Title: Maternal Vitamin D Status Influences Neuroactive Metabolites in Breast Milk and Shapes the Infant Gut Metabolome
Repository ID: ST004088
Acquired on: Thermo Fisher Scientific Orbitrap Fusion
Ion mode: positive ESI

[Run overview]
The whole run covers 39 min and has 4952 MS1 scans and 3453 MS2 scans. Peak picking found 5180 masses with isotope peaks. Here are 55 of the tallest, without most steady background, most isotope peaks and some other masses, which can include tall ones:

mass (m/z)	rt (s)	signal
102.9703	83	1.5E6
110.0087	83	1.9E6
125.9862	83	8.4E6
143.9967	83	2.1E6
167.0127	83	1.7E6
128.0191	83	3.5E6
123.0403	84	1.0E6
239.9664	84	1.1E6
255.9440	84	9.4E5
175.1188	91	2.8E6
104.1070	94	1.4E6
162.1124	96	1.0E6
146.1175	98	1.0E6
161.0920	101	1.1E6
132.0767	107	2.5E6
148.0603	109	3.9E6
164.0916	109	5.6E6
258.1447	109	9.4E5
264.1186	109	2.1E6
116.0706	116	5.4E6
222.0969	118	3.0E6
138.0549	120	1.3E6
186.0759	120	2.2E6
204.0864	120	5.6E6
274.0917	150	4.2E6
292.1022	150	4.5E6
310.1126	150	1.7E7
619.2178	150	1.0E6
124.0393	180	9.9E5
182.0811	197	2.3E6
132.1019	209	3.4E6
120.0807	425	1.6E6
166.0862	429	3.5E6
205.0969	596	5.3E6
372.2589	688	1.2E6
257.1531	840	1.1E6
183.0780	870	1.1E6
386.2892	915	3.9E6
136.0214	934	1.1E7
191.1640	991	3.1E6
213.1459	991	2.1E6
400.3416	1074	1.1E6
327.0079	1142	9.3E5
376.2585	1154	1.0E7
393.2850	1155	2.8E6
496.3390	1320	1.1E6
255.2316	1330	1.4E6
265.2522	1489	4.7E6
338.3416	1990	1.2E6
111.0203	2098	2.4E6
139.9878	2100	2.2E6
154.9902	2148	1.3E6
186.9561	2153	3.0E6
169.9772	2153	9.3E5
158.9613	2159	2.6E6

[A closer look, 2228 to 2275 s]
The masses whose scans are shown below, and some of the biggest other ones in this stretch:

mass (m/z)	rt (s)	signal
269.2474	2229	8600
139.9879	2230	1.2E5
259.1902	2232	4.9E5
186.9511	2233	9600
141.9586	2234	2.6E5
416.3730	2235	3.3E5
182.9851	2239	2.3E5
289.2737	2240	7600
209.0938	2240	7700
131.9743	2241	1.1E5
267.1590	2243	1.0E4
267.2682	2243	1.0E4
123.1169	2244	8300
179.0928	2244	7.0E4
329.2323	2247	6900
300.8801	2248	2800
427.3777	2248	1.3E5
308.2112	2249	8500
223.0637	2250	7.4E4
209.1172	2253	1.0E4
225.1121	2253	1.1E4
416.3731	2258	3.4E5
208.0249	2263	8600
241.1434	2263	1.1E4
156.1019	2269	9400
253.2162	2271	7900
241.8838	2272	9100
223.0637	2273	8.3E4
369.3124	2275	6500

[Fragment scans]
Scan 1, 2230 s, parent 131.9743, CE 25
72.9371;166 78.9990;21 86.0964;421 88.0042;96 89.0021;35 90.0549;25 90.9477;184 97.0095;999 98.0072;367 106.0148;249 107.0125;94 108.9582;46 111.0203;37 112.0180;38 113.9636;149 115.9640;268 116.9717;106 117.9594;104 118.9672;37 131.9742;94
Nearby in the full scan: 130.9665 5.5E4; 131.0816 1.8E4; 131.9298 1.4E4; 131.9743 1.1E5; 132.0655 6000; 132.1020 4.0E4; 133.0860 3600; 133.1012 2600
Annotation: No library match. Formula: undetermined. Neutral losses: H2O to 113.9636.

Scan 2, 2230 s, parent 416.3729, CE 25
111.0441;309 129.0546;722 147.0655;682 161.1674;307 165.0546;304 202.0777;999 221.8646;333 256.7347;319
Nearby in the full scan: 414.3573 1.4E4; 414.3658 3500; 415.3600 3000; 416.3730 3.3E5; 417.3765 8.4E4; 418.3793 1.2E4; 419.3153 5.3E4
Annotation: Ion formula probably C24H50NO4+.

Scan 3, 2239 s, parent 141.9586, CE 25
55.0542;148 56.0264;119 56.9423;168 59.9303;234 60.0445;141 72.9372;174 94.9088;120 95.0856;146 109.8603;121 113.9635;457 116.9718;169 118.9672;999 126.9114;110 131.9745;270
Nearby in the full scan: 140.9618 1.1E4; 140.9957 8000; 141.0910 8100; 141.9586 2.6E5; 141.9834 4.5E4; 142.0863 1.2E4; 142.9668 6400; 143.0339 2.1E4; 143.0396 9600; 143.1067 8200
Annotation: Reads as inorganic or metal-containing ion.

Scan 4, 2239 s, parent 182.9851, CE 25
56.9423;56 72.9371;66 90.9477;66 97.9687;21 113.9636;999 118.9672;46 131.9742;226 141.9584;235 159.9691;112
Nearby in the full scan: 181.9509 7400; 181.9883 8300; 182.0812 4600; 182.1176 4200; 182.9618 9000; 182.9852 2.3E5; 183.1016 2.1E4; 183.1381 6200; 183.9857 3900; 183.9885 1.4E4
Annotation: Reads as inorganic or metal-containing ion.

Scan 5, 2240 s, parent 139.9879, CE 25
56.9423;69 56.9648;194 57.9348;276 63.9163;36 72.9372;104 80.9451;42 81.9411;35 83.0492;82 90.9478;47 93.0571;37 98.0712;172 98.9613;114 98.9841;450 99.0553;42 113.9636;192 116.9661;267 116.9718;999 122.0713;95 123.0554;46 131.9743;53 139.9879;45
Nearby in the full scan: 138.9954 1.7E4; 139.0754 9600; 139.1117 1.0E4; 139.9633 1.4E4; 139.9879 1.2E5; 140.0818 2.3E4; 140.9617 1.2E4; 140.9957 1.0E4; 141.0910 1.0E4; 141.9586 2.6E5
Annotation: Reads as inorganic or metal-containing ion.

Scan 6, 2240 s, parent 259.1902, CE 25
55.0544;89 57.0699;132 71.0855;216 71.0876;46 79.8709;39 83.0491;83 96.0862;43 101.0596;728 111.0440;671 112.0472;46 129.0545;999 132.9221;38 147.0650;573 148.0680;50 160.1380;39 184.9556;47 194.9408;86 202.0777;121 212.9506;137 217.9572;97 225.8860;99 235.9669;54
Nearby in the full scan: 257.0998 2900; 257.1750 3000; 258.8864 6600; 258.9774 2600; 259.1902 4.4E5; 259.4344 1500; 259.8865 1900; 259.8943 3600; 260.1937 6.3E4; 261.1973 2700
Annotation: [M+H]+ of C14H26O4; probably Mono(2-ethylhexyl) adipate, CCCCC(CC)COC(=O)CCCCC(=O)O or a near isomer.
Candidates for C14H26O4 [M+H]+, with the chance of each: Mono(2-ethylhexyl) adipate, CCCCC(CC)COC(=O)CCCCC(=O)O, p=20% | Diisobutyl adipate, CC(C)COC(=O)CCCCC(=O)OCC(C)C, p=4% | something else, p=76%
Fragment ions: m/z 55.0544 C4H7+ | m/z 57.0699 C4H9+ | m/z 71.0855 C5H11+ | m/z 83.0491 C5H7O+ | m/z 101.0596 C5H9O2+ | m/z 111.0440 C6H7O2+ | m/z 129.0545 C6H9O3+ | m/z 147.0650 C6H11O4+

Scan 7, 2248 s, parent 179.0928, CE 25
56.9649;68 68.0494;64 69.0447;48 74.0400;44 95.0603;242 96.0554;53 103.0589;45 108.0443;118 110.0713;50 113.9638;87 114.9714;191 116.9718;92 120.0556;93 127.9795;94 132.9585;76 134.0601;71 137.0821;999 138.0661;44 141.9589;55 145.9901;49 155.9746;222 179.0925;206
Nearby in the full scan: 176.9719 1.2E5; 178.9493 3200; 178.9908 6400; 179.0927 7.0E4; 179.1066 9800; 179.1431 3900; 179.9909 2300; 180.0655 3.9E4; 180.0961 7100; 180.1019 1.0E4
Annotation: Ion formula probably C8H11N4O+.
Fragment ions: m/z 68.0494 C4H6N+ | m/z 69.0447 C3H5N2+ | m/z 95.0603 C5H7N2+ | m/z 96.0554 C4H6N3+ | m/z 108.0443 C6H6NO+ | m/z 110.0713 C5H8N3+ | m/z 120.0556 C6H6N3+ | m/z 137.0821 C6H9N4+ | m/z 138.0661 C6H8N3O+ | m/z 179.0925 precursor

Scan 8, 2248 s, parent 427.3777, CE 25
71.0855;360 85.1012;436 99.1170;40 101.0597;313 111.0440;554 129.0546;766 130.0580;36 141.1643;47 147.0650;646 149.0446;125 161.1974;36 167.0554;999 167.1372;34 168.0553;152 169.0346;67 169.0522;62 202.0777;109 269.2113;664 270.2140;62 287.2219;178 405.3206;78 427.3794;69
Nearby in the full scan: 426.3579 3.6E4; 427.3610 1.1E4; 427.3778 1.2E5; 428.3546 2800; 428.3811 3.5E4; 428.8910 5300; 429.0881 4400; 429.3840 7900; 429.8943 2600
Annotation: C26H51O4+; most likely C26H50O4 as [M+H]+. No structure assigned.
Candidates for C26H50O4 [M+H]+, with the chance of each: bis(8-methylnonyl) hexanedioate, CC(C)CCCCCCCOC(=O)CCCCC(=O)OCCCCCCCC(C)C, p=13% | didecyl hexanedioate, CCCCCCCCCCOC(=O)CCCCC(=O)OCCCCCCCCCC, p=5% | CC(C)CCCC(C)CCOC(=O)CCCCC(=O)OCCC(C)CCCC(C)C (in silico), p=4% | bis(5-methyl-2-propan-2-ylhexyl) hexanedioate, CC(C)CCC(COC(=O)CCCCC(=O)OCC(CCC(C)C)C(C)C)C(C)C, p=4% | bis(2-ethyloctyl) hexanedioate, CCCCCCC(CC)COC(=O)CCCCC(=O)OCC(CC)CCCCCC, p=4% | something else, p=70%
Fragment ions: m/z 71.0855 C5H11+ | m/z 85.1012 C6H13+ | m/z 101.0597 C5H9O2+ | m/z 111.0440 C6H7O2+ | m/z 129.0546 C6H9O3+ | m/z 141.1643 C10H21+ | m/z 147.0650 C6H11O4+ | m/z 269.2113 C16H29O3+ | m/z 287.2219 C16H31O4+ | m/z 427.3794 precursor

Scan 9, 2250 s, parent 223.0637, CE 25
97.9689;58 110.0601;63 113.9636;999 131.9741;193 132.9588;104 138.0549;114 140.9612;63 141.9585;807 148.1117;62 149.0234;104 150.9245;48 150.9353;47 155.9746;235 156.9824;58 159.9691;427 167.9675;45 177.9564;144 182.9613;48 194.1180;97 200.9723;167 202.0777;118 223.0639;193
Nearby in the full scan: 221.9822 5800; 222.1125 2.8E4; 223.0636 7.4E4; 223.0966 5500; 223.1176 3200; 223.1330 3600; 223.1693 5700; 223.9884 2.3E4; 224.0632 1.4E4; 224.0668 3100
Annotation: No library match. Formula: undetermined. Small ions: 110.0601 C6H8NO+.

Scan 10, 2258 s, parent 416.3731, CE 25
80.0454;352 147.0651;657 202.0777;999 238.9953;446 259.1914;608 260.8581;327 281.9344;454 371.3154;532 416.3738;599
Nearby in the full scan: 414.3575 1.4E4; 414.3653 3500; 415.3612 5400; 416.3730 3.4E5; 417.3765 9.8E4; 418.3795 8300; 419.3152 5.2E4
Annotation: Ion formula probably C24H50NO4+.

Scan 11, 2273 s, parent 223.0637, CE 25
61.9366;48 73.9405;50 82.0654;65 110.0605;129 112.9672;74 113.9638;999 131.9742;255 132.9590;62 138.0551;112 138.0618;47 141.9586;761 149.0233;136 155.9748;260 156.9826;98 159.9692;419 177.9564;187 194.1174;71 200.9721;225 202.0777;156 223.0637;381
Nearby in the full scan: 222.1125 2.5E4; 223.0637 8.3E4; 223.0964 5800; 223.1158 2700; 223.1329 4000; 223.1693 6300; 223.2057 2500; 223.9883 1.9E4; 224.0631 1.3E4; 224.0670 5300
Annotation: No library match. Formula: undetermined. Small ions: 110.0605 C6H8NO+, 82.0654 C5H8N+.

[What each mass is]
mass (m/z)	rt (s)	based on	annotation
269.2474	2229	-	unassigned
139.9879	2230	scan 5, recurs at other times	probably an inorganic or metal-containing ion (perhaps background, or a peak's tail)
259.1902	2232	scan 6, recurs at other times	likely Mono(2-ethylhexyl) adipate or an isomer, C14H26O4 [M+H]+, usually a lab contaminant (perhaps background, or a peak's tail)
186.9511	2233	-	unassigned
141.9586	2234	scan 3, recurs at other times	probably an inorganic or metal-containing ion (perhaps background, or a peak's tail)
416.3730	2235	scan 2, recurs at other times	tentatively C24H50NO4+ (perhaps background, or a peak's tail)
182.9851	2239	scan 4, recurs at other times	probably an inorganic or metal-containing ion (perhaps background, or a peak's tail)
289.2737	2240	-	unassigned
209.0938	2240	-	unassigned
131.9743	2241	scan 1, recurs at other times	unassigned (perhaps background, or a peak's tail)
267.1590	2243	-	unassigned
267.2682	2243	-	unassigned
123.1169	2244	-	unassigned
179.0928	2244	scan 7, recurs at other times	tentatively C8H11N4O+ (perhaps background, or a peak's tail)
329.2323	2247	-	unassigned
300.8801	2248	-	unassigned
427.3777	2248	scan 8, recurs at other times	probably C26H50O4 [M+H]+ (perhaps background, or a peak's tail)
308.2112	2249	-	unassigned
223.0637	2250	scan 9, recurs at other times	unassigned (perhaps background, or a peak's tail)
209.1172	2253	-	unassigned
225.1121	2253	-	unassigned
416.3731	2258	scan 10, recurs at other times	tentatively C24H50NO4+ (perhaps background, or a peak's tail)
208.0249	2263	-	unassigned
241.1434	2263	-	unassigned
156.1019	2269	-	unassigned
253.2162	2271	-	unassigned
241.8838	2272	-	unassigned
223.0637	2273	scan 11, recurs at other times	unassigned (perhaps background, or a peak's tail)
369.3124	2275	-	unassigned